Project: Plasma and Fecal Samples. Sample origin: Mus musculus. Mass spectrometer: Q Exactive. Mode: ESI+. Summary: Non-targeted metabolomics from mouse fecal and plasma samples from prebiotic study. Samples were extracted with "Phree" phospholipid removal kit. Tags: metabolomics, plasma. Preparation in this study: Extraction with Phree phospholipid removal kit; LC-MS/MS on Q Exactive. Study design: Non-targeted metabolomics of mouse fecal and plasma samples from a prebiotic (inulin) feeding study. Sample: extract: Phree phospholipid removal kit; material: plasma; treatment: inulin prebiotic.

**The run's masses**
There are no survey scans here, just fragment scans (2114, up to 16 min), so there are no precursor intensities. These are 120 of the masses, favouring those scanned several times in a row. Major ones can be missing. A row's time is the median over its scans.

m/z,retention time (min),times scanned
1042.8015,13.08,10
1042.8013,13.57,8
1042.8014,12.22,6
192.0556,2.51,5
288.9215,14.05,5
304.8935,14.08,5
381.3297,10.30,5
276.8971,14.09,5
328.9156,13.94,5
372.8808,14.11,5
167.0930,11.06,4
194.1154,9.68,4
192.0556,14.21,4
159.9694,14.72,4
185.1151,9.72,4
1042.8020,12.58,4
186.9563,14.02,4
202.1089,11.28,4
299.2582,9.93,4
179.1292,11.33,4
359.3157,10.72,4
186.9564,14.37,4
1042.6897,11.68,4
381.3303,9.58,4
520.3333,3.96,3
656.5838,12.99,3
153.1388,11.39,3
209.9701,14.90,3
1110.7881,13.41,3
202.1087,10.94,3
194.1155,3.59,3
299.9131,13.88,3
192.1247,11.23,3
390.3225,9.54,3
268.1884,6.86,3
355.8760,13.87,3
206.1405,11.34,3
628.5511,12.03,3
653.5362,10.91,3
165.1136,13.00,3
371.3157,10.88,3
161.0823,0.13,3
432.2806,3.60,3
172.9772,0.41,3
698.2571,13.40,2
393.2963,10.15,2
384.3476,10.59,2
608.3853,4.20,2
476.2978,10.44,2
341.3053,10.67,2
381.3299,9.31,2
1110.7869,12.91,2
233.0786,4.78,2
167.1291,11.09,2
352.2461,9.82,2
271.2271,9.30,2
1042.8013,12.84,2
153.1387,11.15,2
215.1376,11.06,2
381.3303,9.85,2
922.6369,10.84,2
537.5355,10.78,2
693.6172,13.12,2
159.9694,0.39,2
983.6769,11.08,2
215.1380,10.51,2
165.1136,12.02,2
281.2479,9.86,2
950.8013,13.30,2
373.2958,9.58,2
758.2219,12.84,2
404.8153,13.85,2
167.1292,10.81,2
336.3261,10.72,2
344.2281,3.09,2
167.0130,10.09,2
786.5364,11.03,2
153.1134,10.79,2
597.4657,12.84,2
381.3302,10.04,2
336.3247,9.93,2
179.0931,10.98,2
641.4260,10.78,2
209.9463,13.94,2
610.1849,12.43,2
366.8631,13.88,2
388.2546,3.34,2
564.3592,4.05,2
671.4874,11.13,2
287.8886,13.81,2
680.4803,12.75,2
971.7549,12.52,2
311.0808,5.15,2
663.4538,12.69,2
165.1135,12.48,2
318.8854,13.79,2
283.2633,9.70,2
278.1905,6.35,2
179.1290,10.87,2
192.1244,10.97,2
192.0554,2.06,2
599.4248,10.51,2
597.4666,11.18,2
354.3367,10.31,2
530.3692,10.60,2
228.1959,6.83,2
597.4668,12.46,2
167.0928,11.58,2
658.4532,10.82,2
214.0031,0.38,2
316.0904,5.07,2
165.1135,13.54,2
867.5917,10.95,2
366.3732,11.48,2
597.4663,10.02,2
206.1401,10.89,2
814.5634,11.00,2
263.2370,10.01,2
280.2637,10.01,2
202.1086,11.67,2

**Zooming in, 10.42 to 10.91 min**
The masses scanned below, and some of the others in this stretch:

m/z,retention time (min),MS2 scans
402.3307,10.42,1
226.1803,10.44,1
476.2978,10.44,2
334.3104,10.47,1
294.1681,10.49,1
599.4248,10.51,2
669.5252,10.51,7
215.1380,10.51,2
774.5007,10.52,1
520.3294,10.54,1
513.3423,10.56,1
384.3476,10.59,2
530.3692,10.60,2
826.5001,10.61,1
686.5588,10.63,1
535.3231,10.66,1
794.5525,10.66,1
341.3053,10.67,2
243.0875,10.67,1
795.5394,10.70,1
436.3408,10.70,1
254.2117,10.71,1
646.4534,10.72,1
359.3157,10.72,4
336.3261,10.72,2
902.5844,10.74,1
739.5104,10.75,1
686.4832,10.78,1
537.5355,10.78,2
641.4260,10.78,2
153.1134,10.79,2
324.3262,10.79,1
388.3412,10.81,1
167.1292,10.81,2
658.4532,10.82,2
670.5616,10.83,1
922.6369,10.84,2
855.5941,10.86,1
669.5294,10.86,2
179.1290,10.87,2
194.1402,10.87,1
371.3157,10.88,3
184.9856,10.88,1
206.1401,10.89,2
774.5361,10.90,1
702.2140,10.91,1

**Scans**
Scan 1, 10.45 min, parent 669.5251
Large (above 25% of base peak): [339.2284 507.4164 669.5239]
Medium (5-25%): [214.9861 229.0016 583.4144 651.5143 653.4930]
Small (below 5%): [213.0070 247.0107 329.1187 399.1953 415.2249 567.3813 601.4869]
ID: Best ion formula, uncertain: C34H73N2O10+. This ion alone may not settle the call.

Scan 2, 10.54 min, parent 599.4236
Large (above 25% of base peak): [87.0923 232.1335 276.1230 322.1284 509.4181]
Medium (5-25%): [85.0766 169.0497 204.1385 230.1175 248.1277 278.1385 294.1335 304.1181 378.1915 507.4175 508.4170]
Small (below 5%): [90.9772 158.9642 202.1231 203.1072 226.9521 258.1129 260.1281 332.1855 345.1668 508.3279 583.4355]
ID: Formula: undetermined. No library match.

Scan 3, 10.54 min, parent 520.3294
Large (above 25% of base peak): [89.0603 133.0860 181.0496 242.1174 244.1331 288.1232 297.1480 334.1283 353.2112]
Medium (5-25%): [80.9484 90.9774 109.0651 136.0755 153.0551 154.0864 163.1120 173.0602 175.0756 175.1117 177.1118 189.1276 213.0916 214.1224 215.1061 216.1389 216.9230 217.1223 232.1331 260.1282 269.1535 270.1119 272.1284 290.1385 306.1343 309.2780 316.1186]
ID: Formula: undetermined. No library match.

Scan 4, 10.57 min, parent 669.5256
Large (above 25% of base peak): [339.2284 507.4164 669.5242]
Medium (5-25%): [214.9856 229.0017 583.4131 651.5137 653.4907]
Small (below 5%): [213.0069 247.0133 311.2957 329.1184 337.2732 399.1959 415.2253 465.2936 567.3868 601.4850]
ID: Best ion formula, uncertain: C34H73N2O10+. This ion alone may not settle the call.

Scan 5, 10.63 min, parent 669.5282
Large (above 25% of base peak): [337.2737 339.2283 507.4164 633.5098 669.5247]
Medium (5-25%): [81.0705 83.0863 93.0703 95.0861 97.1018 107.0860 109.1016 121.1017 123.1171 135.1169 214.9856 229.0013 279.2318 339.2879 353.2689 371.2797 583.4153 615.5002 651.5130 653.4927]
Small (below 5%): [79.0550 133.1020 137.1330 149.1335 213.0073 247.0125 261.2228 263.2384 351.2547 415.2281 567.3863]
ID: Precursor loses 2 H2O to 633.5098. Formula: undetermined. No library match.

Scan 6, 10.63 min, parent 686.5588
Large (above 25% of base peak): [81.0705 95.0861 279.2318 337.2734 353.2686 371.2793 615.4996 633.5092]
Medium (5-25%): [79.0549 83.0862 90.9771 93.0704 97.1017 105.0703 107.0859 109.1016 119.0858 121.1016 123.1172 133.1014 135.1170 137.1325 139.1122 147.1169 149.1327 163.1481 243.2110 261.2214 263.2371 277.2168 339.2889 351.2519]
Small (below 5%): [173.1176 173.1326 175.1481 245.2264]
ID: Best ion formula, uncertain: C39H76NO8+.
Peak assignments: 633.5092: C39H69O6+; 615.4996: C39H67O5+; 371.2793: C21H39O5+; 353.2686: C21H37O4+; 279.2318: C18H31O2+; 277.2168: C18H29O2+; 263.2371: C18H31O+; 261.2214: C18H29O+; 245.2264: C18H29+; 243.2110: C18H27+; 175.1481: C13H19+; 173.1326: C13H17+; 173.1176: C9H17O3+; 163.1481: C12H19+; 149.1327: C11H17+; 147.1169: C11H15+; 139.1122: C9H15O+; 137.1325: C10H17+; 135.1170: C10H15+; 133.1014: C10H13+; 123.1172: C9H15+; 121.1016: C9H13+; 119.0858: C9H11+; 109.1016: C8H13+; 107.0859: C8H11+; 105.0703: C8H9+; 97.1017: C7H13+; 95.0861: C7H11+; 93.0704: C7H9+; 83.0862: C6H11+; 81.0705: C6H9+; 79.0549: C6H7+

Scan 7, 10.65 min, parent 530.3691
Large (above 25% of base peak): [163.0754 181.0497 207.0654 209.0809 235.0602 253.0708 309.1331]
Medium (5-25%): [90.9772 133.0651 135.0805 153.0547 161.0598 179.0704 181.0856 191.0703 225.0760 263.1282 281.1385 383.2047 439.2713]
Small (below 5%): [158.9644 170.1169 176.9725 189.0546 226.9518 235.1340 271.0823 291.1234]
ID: Likely formula C28H48O8 ([M+NH4]+, ion C28H52NO8+). Estimated probability 0.88.
Peak assignments: 281.1385: C15H21O5+; 263.1282: C15H19O4+; 253.0708: C12H13O6+; 235.0602: C12H11O5+; 225.0760: C11H13O5+; 209.0809: C11H13O4+; 207.0654: C11H11O4+; 191.0703: C11H11O3+; 189.0546: C11H9O3+; 181.0856: C10H13O3+; 181.0497: C9H9O4+; 179.0704: C10H11O3+; 163.0754: C10H11O2+; 161.0598: C10H9O2+; 153.0547: C8H9O3+; 135.0805: C9H11O+; 133.0651: C9H9O+

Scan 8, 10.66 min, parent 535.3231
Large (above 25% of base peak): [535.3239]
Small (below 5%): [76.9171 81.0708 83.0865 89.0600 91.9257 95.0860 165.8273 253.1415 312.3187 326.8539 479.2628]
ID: Elutes with scan 7, and the two masses fit one molecule, C28H48O8, as [M+NH4]+ there and [M+Na]+ here. The ion is then C28H48NaO8+.
Peak assignments: 535.3239: precursor; 479.2628: C24H40NaO8+; 253.1415: C12H22NaO4+; 95.0860: C7H11+; 83.0865: C6H11+; 81.0708: C6H9+

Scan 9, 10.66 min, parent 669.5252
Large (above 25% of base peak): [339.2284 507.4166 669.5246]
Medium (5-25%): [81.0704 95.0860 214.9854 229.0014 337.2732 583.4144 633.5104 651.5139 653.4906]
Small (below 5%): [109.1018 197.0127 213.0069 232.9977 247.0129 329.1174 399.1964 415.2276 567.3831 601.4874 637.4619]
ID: Best ion formula, uncertain: C34H73N2O10+. This ion alone may not settle the call.

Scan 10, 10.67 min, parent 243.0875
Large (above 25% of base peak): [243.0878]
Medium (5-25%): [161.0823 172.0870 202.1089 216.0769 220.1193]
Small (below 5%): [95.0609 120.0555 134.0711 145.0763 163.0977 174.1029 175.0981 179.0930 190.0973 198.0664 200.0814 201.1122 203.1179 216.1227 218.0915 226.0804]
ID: Likely lumichrome, Cc1cc2nc3[nH]c(=O)[nH]c(=O)c3nc2cc1C (C12H10N4O2, [M+H]+). Estimated probability 0.77. Class: Pteridines and derivatives.
Peak assignments: 243.0878: precursor; 216.0769: C11H10N3O2+; 198.0664: C11H8N3O+; 172.0870: C10H10N3+; 161.0823: C8H9N4+; 134.0711: C7H8N3+; 120.0555: C6H6N3+; 95.0609: C5H7N2+
Possible structures for C12H10N4O2 [M+H]+ (probability): 0.77 lumichrome, Cc1cc2nc3[nH]c(=O)[nH]c(=O)c3nc2cc1C; 0.04 Cc1cc2nc3[nH]c(=O)c(=O)[nH]c3nc2cc1C; 0.04 1,8-dimethylbenzo[g]pteridine-2,4-dione, Cc1ccc2nc3c(=O)[nH]c(=O)n(C)c3nc2c1; 0.15 other

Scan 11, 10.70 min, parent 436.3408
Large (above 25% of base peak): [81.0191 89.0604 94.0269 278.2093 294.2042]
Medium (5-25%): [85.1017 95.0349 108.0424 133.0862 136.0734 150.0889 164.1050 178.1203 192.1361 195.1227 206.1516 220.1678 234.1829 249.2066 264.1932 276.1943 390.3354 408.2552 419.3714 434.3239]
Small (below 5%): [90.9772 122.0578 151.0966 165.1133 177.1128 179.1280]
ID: Formula: undetermined. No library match.

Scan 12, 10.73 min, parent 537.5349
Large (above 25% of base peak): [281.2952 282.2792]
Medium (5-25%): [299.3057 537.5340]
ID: Likely N-[2-(hexadecanoylamino)ethyl]hexadecanamide, CCCCCCCCCCCCCCCC(=O)NCCNC(=O)CCCCCCCCCCCCCCC or a close isomer (C34H68N2O2, [M+H]+). Estimated probability 0.73. Class: Fatty Acyls.
Peak assignments: 537.5340: precursor; 299.3057: C18H39N2O+; 282.2792: C18H36NO+; 281.2952: C18H37N2+

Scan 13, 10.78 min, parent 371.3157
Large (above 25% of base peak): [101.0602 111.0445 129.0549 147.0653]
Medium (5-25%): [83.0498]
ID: Neutral formula C22H42O4 ([M+H]+); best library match Di(2-ethylhexyl) adipate, SMILES O(CC(CC)CCCC)C(=O)CCCCC(=O)OCC(CC)CCCC. A positional isomer or stereoisomer could give the same spectrum. (Lipids and lipid-like molecules > Fatty Acyls).
Peak assignments: 147.0653: C6H11O4+; 129.0549: C6H9O3+; 111.0445: C6H7O2+; 101.0602: C5H9O2+; 83.0498: C5H7O+

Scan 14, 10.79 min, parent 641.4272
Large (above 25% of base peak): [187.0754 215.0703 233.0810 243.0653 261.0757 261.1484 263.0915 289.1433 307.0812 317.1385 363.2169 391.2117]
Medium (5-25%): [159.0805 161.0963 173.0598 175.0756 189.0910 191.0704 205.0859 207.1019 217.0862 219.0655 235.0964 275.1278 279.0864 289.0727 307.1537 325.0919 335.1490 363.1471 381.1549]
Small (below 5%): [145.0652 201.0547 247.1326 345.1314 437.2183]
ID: Ranked ion formulas (unconfirmed): C36H57N4O6+, score 0.13. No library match.

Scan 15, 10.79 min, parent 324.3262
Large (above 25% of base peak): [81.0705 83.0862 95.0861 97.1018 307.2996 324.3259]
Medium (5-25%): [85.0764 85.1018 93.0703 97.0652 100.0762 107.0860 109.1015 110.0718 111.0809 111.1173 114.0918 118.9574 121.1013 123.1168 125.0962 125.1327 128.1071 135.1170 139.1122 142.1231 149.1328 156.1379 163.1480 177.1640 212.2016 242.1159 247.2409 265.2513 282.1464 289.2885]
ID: Probably FA 21:1 amide, C21H41NO, as [M+H]+. Estimated probability 0.72.
Peak assignments: 324.3259: precursor; 307.2996: C21H39O+; 212.2016: C13H26NO+; 177.1640: C13H21+; 163.1480: C12H19+; 156.1379: C9H18NO+; 149.1328: C11H17+; 142.1231: C8H16NO+; 139.1122: C9H15O+; 135.1170: C10H15+; 128.1071: C7H14NO+; 125.1327: C9H17+; 125.0962: C8H13O+; 123.1168: C9H15+; 121.1013: C9H13+; 114.0918: C6H12NO+; 111.1173: C8H15+; 111.0809: C7H11O+; 109.1015: C8H13+; 107.0860: C8H11+; 100.0762: C5H10NO+; 97.1018: C7H13+; 97.0652: C6H9O+; 95.0861: C7H11+; 93.0703: C7H9+; 85.1018: C6H13+; 83.0862: C6H11+; 81.0705: C6H9+

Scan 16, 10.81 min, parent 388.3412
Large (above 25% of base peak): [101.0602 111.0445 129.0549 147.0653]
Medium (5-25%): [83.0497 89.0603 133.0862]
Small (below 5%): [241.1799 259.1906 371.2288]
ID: Comes out with scan 13, and together they fit one molecule, C22H42O4, as [M+H]+ there and [M+NH4]+ here. Likely Di(2-ethylhexyl) adipate, CCCCC(CC)COC(=O)CCCCC(=O)OCC(CC)CCCC (C22H42O4, [M+NH4]+). A better scan would help confirm this. Estimated probability 0.72.
Peak assignments: 259.1906: C14H27O4+ (*OC(=O)CCCCC(=O)OCC(CC)CCCC); 147.0653: C6H11O4+; 129.0549: C6H9O3+; 111.0445: C6H7O2+; 101.0602: C5H9O2+; 83.0497: C5H7O+
Possible structures for C22H42O4 [M+NH4]+ (probability): 0.72 Di(2-ethylhexyl) adipate, CCCCC(CC)COC(=O)CCCCC(=O)OCC(CC)CCCC; 0.28 other

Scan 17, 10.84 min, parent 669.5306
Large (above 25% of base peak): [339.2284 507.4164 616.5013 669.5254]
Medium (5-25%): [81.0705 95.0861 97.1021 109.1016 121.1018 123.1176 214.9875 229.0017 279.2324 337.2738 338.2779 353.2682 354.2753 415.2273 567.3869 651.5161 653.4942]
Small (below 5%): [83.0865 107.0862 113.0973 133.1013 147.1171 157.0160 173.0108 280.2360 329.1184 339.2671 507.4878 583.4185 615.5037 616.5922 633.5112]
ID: Formula: undetermined. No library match.

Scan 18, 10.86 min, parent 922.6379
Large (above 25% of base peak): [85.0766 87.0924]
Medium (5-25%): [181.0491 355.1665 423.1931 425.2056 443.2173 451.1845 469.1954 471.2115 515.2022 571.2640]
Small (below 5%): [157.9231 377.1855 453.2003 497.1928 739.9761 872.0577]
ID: Formula: undetermined. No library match.

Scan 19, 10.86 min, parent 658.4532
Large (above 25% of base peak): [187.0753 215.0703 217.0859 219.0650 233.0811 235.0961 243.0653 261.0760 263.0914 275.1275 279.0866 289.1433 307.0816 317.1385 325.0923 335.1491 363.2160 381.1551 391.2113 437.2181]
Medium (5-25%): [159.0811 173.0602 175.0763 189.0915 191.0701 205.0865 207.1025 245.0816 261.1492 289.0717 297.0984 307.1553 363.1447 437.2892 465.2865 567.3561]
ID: Formula: undetermined. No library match.

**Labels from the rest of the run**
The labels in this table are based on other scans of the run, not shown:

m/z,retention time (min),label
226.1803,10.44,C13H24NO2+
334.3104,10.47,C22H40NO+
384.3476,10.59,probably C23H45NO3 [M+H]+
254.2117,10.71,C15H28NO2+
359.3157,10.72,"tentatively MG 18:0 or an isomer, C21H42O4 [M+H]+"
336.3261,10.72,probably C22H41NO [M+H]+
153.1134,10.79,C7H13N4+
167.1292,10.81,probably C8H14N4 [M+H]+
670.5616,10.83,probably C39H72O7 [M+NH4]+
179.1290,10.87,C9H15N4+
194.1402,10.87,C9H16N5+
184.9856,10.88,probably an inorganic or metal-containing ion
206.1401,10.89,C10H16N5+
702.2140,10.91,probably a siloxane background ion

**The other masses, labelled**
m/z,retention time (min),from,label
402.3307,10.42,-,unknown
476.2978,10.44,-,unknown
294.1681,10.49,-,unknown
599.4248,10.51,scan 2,unknown
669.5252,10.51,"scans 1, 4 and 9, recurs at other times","tentatively C34H73N2O10+ (perhaps background, or a peak's tail)"
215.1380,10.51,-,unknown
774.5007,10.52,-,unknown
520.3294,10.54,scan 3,unknown
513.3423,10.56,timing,probably [M+H]+ of the molecule that gives 530.3692 (C28H48O8)
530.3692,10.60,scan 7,probably C28H48O8 [M+NH4]+
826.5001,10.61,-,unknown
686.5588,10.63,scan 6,tentatively C39H76NO8+
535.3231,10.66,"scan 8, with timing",probably [M+Na]+ of the molecule that gives 530.3692 (C28H48O8)
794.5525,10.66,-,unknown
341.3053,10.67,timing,probably [M+H-H2O]+ of the molecule that gives 359.3157 (tentatively MG 18:0 or an isomer)
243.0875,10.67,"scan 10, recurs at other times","likely lumichrome, C12H10N4O2 [M+H]+ (perhaps background, or a peak's tail)"
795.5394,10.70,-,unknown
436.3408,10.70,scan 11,unknown
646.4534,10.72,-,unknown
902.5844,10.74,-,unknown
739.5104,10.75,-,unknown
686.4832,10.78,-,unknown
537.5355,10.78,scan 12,"likely N-[2-(hexadecanoylamino)ethyl]hexadecanamide or an isomer, C34H68N2O2 [M+H]+, usually a lab contaminant"
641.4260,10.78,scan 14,unknown
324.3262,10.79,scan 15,"likely FA 21:1 amide, C21H41NO [M+H]+"
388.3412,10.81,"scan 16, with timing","probably [M+NH4]+ of the molecule that gives 371.3157 (putatively Di(2-ethylhexyl) adipate), usually a lab contaminant"
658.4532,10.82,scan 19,unknown
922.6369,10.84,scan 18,unknown
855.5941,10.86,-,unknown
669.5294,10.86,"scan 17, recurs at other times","unknown (perhaps background, or a peak's tail)"
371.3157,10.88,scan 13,"putatively Di(2-ethylhexyl) adipate, C22H42O4 [M+H]+, usually a lab contaminant"
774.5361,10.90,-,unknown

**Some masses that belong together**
- At 10.60 min, 3 masses probably come from one molecule, C28H48O8: 530.3692 [M+NH4]+, 513.3423 [M+H]+ and 535.3231 [M+Na]+.
- At 10.72 min, 2 masses probably come from one molecule, tentatively MG 18:0 or an isomer (C21H42O4): 359.3157 [M+H]+ and 341.3053 [M+H-H2O]+.
- At 10.88 min, 2 masses probably come from one molecule, putatively Di(2-ethylhexyl) adipate (C22H42O4), usually a lab contaminant: 371.3157 [M+H]+ and 388.3412 [M+NH4]+.